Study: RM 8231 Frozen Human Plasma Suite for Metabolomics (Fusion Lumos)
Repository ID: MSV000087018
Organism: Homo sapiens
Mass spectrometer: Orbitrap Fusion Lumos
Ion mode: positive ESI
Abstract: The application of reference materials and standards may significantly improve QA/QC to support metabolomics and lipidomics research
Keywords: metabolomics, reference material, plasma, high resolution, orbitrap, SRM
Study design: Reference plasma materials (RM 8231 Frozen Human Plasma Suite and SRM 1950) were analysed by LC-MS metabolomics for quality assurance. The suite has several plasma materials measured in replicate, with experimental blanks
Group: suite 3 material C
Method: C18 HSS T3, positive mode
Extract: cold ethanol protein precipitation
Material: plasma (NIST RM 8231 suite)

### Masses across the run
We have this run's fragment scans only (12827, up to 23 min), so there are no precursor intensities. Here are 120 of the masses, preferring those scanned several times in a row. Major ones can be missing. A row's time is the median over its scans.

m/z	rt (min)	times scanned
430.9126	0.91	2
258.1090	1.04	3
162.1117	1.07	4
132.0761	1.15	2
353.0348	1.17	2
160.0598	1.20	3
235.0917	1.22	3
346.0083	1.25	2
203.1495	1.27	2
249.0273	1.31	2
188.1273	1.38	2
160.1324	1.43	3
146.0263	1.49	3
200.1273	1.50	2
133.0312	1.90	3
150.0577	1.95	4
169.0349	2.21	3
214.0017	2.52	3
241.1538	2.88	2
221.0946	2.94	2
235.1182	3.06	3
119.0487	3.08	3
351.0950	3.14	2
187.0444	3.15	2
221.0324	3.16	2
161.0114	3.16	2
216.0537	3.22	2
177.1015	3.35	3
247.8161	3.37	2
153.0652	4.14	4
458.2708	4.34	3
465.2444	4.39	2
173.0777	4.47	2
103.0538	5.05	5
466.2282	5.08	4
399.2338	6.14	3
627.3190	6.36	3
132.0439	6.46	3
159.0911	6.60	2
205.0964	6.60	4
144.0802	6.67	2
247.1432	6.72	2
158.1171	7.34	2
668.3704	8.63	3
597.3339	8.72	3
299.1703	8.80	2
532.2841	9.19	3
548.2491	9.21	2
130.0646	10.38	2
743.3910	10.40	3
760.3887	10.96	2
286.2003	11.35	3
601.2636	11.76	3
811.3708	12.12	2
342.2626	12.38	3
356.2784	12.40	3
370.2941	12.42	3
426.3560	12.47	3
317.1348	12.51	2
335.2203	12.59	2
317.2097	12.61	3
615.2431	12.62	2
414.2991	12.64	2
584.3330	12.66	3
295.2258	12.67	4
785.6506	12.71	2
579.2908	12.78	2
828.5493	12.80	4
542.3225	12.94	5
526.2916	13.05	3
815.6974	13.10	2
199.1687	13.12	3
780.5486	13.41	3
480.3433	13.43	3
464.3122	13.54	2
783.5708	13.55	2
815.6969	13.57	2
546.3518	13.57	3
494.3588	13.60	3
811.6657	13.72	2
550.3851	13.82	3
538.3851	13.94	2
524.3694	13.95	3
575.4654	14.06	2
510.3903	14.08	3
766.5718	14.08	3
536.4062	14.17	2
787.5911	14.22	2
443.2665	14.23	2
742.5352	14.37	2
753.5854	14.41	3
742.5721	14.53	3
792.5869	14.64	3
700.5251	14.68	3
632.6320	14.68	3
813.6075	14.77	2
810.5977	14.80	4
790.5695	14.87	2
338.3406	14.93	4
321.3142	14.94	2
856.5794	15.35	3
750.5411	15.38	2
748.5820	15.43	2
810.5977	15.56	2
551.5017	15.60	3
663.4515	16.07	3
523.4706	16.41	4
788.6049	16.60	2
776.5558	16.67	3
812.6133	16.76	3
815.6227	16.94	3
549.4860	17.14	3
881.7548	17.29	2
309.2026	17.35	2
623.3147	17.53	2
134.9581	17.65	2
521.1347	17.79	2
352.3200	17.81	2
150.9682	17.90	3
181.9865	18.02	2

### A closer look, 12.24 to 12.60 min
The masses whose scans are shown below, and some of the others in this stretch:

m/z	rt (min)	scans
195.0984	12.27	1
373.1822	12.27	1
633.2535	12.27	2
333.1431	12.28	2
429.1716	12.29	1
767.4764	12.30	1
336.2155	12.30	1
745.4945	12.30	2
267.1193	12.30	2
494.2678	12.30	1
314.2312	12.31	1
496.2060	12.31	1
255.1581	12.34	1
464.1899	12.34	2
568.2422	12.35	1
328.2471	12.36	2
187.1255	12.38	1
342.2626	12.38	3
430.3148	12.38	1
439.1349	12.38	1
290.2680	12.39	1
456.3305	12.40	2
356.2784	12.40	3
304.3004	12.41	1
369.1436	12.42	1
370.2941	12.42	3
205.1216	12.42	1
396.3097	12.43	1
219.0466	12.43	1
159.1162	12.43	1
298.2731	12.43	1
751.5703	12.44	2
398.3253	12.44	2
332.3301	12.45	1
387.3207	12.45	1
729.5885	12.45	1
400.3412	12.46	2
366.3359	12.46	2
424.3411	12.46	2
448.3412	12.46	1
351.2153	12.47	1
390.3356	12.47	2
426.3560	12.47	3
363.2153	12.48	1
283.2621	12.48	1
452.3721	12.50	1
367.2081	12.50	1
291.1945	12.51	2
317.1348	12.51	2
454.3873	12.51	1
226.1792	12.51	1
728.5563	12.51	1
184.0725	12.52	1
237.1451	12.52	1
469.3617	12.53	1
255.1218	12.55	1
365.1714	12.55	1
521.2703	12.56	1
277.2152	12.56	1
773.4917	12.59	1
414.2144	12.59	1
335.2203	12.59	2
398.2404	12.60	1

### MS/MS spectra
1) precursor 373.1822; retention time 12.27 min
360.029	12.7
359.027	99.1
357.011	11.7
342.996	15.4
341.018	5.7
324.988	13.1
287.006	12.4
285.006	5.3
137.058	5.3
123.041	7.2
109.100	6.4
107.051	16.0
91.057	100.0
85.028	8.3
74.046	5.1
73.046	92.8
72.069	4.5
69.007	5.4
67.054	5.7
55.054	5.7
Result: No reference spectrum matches. No formula scored well. By mass alone: 109.100 C8H13+, 85.028 C4H5O2+, 67.054 C5H7+, 55.054 C4H7+.

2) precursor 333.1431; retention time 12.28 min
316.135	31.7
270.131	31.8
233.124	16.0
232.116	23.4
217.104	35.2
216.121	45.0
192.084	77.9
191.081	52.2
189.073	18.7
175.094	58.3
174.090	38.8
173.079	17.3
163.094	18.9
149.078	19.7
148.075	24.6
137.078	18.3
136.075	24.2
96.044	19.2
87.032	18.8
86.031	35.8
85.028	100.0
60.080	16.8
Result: Ion formula C17H21N2O5+; adduct and structure open. This scan alone may not settle the call. Much of the strong signal is not assigned to this ion.

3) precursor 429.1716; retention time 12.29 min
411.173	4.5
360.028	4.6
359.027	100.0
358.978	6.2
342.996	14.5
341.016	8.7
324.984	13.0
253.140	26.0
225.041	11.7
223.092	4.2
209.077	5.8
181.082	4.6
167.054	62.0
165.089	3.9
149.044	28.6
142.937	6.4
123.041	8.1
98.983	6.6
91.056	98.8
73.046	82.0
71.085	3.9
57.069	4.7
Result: Reads as siloxane background ion. Estimated probability 0.95.

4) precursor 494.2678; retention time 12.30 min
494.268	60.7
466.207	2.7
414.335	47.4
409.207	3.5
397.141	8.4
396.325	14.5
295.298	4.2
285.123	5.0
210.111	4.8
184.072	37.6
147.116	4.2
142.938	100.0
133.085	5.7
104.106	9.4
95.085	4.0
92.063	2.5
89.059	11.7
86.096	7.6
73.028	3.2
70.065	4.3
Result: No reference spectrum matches. No formula scored well. By mass alone: 133.085 C6H13O3+, 104.106 C5H14NO+, 89.059 C4H9O2+, 86.096 C5H12N+.

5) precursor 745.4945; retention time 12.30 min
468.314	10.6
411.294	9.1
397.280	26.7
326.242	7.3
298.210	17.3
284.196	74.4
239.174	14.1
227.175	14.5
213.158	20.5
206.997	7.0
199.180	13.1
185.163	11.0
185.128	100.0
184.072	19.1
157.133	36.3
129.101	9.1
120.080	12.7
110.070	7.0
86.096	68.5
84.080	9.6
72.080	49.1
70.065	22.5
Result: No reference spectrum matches. No formula scored well. By mass alone: 157.133 C8H17N2O+, 129.101 C6H13N2O+, 120.080 C8H10N+, 110.070 C5H8N3+, 86.096 C5H12N+, 84.080 C5H10N+, 72.080 C4H10N+, 70.065 C4H8N+. Often a marker: 70.065 (proline immonium); isomers are possible.

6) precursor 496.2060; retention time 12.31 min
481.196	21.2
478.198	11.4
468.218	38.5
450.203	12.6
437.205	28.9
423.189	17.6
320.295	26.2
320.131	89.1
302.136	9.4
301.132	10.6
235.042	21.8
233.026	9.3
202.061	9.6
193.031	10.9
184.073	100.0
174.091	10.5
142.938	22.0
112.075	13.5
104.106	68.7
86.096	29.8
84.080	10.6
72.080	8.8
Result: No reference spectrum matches. No formula scored well. By mass alone: 112.075 C6H10NO+, 104.106 C5H14NO+, 86.096 C5H12N+, 84.080 C5H10N+, 72.080 C4H10N+. Often a marker: 104.106 (choline); isomers are possible.

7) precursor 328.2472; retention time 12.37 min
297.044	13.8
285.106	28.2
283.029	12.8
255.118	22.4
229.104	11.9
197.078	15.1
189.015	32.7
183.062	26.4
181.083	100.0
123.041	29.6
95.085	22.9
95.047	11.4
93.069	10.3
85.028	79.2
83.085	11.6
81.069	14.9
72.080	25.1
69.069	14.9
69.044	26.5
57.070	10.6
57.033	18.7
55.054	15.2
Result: Best ion formula, uncertain: C18H34NO4+. Much of the strong signal is not assigned to this ion.

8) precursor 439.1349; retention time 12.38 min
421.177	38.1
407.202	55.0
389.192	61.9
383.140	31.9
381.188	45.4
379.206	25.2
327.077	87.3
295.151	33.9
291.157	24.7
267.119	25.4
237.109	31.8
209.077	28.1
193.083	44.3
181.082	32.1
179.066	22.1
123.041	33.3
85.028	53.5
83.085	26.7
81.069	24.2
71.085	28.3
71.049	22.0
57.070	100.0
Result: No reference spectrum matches. No formula scored well. By mass alone: 85.028 C4H5O2+, 83.085 C6H11+, 81.069 C6H9+, 71.085 C5H11+, 71.049 C4H7O+, 57.070 C4H9+.

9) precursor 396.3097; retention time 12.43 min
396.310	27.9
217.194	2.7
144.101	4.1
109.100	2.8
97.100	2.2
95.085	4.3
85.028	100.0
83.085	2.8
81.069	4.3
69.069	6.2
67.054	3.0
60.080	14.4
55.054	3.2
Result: Lipid: CAR 16:2 (C23H41NO4, [M+H]+). The chain is known only by its carbons and double bonds.
Peak formulas, by exact mass:
- 60.080 = C3H10N+
- 69.069 = C5H9+
- 81.069 = C6H9+
- 85.028 = C4H5O2+
- 95.085 = C7H11+
- 144.101 = C7H14NO2+
- 396.310 = precursor

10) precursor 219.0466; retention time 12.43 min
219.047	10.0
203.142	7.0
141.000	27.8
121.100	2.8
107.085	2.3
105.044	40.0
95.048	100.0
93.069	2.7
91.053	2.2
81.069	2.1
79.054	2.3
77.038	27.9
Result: Best structure, with high confidence: Diphenylsulfone, O=S(=O)(c1ccccc1)c1ccccc1 (C12H10O2S, [M+H]+). Estimated probability 0.94.
Possible structures for C12H10O2S [M+H]+ (probability):
- Diphenylsulfone, O=S(=O)(c1ccccc1)c1ccccc1 (0.94)
- not listed (0.06)
Peak formulas, by exact mass:
- 77.038 = C6H5+ phenyl
- 95.048 = C6H7O+
- 141.000 = C6H5O2S+
- 219.047 = precursor

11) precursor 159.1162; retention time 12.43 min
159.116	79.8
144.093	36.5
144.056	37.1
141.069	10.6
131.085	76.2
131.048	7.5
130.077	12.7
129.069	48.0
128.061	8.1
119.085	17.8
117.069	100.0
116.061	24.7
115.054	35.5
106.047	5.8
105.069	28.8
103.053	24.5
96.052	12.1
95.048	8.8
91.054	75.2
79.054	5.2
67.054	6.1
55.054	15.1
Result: Ion formula C12H15+; adduct and structure open. May be an in-source fragment. Estimated probability 0.99.
Peak formulas, by exact mass:
- 55.054 = C4H7+
- 67.054 = C5H7+
- 79.054 = C6H7+
- 91.054 = C7H7+
- 103.053 = C8H7+
- 105.069 = C8H9+
- 115.054 = C9H7+
- 116.061 = C9H8+•
- 117.069 = C9H9+
- 119.085 = C9H11+
- 129.069 = C10H9+
- 130.077 = C10H10+•
- 131.085 = C10H11+
- 144.093 = C11H12+•
- 159.116 = precursor

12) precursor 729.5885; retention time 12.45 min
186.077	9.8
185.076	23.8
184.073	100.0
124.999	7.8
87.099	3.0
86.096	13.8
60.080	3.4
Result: Fragments are those of a sphingomyelin. Mass fits SM 36:2;O2, C41H81N2O6P, as [M+H]+.
Peak formulas, by exact mass:
- 86.096 = C5H12N+
- 124.999 = C2H6O4P+
- 184.073 = C5H15NO4P+

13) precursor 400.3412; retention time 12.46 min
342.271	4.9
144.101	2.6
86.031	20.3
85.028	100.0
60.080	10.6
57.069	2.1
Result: Ion formula C23H46NO4+; adduct and structure open. Estimated probability 1.00. Likely class: Fatty Acyls.
Peak formulas, by exact mass:
- 60.080 = C3H10N+
- 85.028 = C4H5O2+

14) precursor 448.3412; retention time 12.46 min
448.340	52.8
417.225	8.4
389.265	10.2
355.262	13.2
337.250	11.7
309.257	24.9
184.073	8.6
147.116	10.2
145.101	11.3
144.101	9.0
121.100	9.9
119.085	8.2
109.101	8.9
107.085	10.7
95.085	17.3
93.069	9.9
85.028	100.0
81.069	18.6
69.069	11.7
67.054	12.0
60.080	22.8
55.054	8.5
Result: CAR 20:4, C27H45NO4, [M+H]+; acylcarnitine by its class-specific fragments.
Peak formulas, by exact mass:
- 55.054 = C4H7+
- 60.080 = C3H10N+
- 67.054 = C5H7+
- 69.069 = C5H9+
- 81.069 = C6H9+
- 85.028 = C4H5O2+
- 93.069 = C7H9+
- 95.085 = C7H11+
- 107.085 = C8H11+
- 109.101 = C8H13+
- 119.085 = C9H11+
- 121.100 = C9H13+
- 144.101 = C7H14NO2+
- 145.101 = C11H13+
- 147.116 = C11H15+
- 337.250 = C24H33O+
- 355.262 = C24H35O2+
- 389.265 = C24H37O4+
- 448.340 = precursor

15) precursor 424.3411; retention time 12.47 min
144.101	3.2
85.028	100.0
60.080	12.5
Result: Ion formula C25H46NO4+; adduct and structure open. Estimated probability 1.00. Likely class: Fatty Acyls.
Peak formulas, by exact mass:
- 60.080 = C3H10N+
- 85.028 = C4H5O2+

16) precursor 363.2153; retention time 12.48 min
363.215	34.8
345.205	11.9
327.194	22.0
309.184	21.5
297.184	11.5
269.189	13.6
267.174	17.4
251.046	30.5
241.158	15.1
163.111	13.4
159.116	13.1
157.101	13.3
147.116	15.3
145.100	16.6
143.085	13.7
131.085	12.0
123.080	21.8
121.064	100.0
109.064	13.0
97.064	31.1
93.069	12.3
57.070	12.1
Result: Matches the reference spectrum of Hydrocortisone. Formula C21H30O5, ion [M+H]+, structure O=C1C=C2CCC3C(C(O)CC4(C)C3CCC4(O)C(=O)CO)C2(C)CC1.
Peak formulas, by exact mass:
- 93.069 = C7H9+
- 97.064 = C6H9O+
- 109.064 = C7H9O+
- 121.064 = C8H9O+
- 123.080 = C8H11O+
- 131.085 = C10H11+
- 143.085 = C11H11+
- 145.100 = C11H13+
- 147.116 = C11H15+
- 157.101 = C12H13+
- 159.116 = C12H15+
- 163.111 = C11H15O+
- 241.158 = C17H21O+
- 269.189 = C19H25O+
- 297.184 = C20H25O2+
- 327.194 = C21H27O3+
- 363.215 = precursor

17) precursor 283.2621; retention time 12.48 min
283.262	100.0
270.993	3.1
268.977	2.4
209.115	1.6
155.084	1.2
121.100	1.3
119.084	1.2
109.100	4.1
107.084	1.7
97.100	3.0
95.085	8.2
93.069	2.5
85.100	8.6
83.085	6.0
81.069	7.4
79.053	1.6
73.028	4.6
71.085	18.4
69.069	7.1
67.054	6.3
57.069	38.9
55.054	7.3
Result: Ion formula C18H35O2+; adduct and structure open. Estimated probability 1.00.
Possible structures for C18H36O3 [M+H-H2O]+ (probability):
- 2-Hydroxyethyl palmitate, CCCCCCCCCCCCCCCC(=O)OCCO (0.28)
- not listed (0.72)
Peak formulas, by exact mass:
- 55.054 = C4H7+
- 57.069 = C4H9+
- 67.054 = C5H7+
- 69.069 = C5H9+
- 71.085 = C5H11+
- 73.028 = C3H5O2+
- 79.053 = C6H7+
- 81.069 = C6H9+
- 83.085 = C6H11+
- 85.100 = C6H13+
- 93.069 = C7H9+
- 95.085 = C7H11+
- 97.100 = C7H13+
- 107.084 = C8H11+
- 109.100 = C8H13+
- 283.262 = precursor

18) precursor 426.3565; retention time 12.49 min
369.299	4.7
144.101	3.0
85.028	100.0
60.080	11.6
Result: Ion formula C25H48NO4+; adduct and structure open. Estimated probability 1.00.
Peak formulas, by exact mass:
- 60.080 = C3H10N+
- 85.028 = C4H5O2+

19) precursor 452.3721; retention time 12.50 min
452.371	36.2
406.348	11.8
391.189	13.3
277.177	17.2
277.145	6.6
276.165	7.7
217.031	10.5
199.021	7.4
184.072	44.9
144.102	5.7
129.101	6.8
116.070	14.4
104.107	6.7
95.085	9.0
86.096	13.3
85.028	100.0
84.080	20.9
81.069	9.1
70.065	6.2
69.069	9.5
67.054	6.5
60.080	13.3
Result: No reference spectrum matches. No formula scored well. By mass alone: 129.101 C6H13N2O+, 116.070 C5H10NO2+, 95.085 C7H11+, 86.096 C5H12N+, 85.028 C4H5O2+, 84.080 C5H10N+, 81.069 C6H9+, 70.065 C4H8N+, 69.069 C5H9+, 67.054 C5H7+, 60.080 C3H10N+. Often a marker: 85.028 (the acylcarnitine marker), 84.080 (lysine or pipecolate immonium); isomers are possible.

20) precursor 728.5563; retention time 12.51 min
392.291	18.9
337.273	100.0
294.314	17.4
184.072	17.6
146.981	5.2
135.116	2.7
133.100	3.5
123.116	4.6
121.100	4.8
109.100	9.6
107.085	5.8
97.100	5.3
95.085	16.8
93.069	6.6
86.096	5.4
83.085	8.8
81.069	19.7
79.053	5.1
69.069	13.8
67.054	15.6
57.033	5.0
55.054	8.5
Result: Ion formula C41H79NO7P+; adduct and structure open. Estimated probability 1.00. Likely class: Glycerophospholipids.
Peak formulas, by exact mass:
- 55.054 = C4H7+
- 57.033 = C3H5O+
- 67.054 = C5H7+
- 69.069 = C5H9+
- 79.053 = C6H7+
- 81.069 = C6H9+
- 83.085 = C6H11+
- 86.096 = C5H12N+
- 93.069 = C7H9+
- 95.085 = C7H11+
- 97.100 = C7H13+
- 107.085 = C8H11+
- 109.100 = C8H13+
- 121.100 = C9H13+
- 123.116 = C9H15+
- 184.072 = C5H15NO4P+
- 294.314 = C20H40N+
- 337.273 = C21H37O3+
- 392.291 = C27H38NO+

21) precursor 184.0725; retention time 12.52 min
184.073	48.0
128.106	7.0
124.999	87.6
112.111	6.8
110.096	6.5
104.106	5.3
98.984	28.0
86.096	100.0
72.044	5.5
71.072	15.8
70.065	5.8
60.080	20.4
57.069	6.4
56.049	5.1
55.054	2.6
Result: Ion formula C5H15NO4P+; adduct and structure open. May be an in-source fragment. Estimated probability 1.00.
Peak formulas, by exact mass:
- 56.049 = C3H6N+
- 57.069 = C4H9+
- 60.080 = C3H10N+
- 70.065 = C4H8N+
- 72.044 = C3H6NO+
- 86.096 = C5H12N+
- 98.984 = H4O4P+
- 104.106 = C5H14NO+
- 124.999 = C2H6O4P+
- 184.073 = precursor

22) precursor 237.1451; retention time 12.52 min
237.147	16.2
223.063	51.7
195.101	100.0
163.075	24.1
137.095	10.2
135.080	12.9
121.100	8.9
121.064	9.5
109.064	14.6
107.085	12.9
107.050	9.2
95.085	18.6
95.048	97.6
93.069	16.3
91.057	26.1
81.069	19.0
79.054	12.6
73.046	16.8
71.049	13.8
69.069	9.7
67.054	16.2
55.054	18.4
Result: Ion formula C14H21O3+; adduct and structure open. Estimated probability 0.91.
Peak formulas, by exact mass:
- 55.054 = C4H7+
- 67.054 = C5H7+
- 69.069 = C5H9+
- 71.049 = C4H7O+
- 79.054 = C6H7+
- 81.069 = C6H9+
- 93.069 = C7H9+
- 95.048 = C6H7O+
- 95.085 = C7H11+
- 107.085 = C8H11+
- 109.064 = C7H9O+
- 121.064 = C8H9O+
- 121.100 = C9H13+
- 135.080 = C9H11O+
- 137.095 = C9H13O+
- 163.075 = C10H11O2+
- 195.101 = C11H15O3+
- 237.147 = precursor

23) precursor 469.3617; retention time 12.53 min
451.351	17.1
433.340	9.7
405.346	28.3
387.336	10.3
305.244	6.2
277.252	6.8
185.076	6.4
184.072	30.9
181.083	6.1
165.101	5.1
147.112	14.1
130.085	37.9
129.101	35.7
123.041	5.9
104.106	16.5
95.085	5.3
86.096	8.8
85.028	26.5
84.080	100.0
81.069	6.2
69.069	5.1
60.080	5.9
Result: Ion C26H49N2O5+; neutral C26H48N2O5, RDBE 4; structure open.
Peak formulas, by exact mass:
- 60.080 = C3H10N+
- 69.069 = C5H9+
- 81.069 = C6H9+
- 84.080 = C5H10N+
- 85.028 = C4H5O2+
- 86.096 = C5H12N+
- 95.085 = C7H11+
- 104.106 = C5H14NO+
- 129.101 = C6H13N2O+
- 130.085 = C6H12NO2+
- 147.112 = C6H15N2O2+
- 165.101 = C9H13N2O+
- 277.252 = C19H33O+
- 405.346 = C25H45N2O2+
- 433.340 = C26H45N2O3+
- 451.351 = C26H47N2O4+

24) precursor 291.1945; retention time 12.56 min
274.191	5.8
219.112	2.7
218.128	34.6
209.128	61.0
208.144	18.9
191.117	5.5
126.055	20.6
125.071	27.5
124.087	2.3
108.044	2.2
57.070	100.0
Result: Ion formula C18H27O3+; adduct and structure open. This scan alone may not settle the call. Estimated probability 0.94.
Peak formulas, by exact mass:
- 57.070 = C4H9+
- 208.144 = C13H20O2+•
- 218.128 = C14H18O2+•

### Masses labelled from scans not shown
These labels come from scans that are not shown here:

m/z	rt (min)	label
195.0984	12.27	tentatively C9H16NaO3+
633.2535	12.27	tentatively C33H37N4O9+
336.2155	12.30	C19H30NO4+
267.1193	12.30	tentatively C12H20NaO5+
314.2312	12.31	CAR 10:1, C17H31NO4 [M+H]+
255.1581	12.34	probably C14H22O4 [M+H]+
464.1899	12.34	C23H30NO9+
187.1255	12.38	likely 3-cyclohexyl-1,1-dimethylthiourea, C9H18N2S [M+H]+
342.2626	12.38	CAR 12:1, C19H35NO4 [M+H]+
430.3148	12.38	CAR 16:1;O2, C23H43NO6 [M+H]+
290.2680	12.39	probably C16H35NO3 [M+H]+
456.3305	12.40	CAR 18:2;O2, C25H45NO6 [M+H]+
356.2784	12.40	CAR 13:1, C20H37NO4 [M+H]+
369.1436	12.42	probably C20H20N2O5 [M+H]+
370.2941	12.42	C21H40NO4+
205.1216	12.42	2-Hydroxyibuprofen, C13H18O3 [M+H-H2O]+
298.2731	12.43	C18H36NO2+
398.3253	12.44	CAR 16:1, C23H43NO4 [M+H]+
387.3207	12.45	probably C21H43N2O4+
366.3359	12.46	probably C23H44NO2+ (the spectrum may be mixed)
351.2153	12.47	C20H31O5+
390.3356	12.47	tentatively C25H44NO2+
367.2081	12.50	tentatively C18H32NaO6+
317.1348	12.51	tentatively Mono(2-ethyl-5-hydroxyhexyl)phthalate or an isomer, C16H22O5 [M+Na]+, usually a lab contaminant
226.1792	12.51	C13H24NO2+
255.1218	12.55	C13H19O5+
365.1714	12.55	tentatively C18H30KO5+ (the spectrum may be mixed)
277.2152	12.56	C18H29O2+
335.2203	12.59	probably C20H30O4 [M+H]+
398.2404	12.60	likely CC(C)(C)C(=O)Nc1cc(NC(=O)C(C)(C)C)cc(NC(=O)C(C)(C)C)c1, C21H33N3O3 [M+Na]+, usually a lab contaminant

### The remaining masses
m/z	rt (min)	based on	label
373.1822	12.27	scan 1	not assigned
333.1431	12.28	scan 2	probably C17H21N2O5+ (the spectrum may be mixed)
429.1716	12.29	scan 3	probably a siloxane background ion
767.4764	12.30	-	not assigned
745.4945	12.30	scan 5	not assigned
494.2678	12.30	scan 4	not assigned
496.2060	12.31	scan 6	not assigned
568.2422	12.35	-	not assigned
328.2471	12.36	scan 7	tentatively C18H34NO4+ (the spectrum may be mixed)
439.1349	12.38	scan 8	not assigned
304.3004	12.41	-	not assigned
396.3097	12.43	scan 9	CAR 16:2, C23H41NO4 [M+H]+
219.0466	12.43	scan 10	Diphenylsulfone, C12H10O2S [M+H]+, usually a lab contaminant
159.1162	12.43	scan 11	C12H15+
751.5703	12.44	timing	probably [M+Na]+ of the molecule that gives 729.5885 (SM 36:2;O2)
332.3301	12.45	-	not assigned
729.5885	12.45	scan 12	SM 36:2;O2, C41H81N2O6P [M+H]+
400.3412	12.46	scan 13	C23H46NO4+
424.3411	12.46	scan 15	C25H46NO4+
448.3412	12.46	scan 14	CAR 20:4, C27H45NO4 [M+H]+
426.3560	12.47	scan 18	C25H48NO4+
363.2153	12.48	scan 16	putatively Hydrocortisone, C21H30O5 [M+H]+
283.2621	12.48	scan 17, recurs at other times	C18H35O2+ (perhaps background, or a peak's tail)
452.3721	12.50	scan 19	not assigned
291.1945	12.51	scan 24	probably C18H27O3+
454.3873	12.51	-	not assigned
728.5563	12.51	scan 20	C41H79NO7P+
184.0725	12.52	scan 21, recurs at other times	C5H15NO4P+ (perhaps background, or a peak's tail)
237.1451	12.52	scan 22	C14H21O3+
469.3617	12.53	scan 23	C26H49N2O5+
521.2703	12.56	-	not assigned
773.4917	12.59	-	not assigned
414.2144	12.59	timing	probably [M+K]+ of the molecule that gives 398.2404 (C21H33N3O3), usually a lab contaminant

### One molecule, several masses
- At 12.45 min, 2 masses probably come from one molecule, SM 36:2;O2 (C41H81N2O6P): 729.5885 [M+H]+ and 751.5703 [M+Na]+.
- At 12.60 min, 2 masses probably come from one molecule, likely CC(C)(C)C(=O)Nc1cc(NC(=O)C(C)(C)C)cc(NC(=O)C(C)(C)C)c1 (C21H33N3O3), usually a lab contaminant: 398.2404 [M+Na]+ and 414.2144 [M+K]+.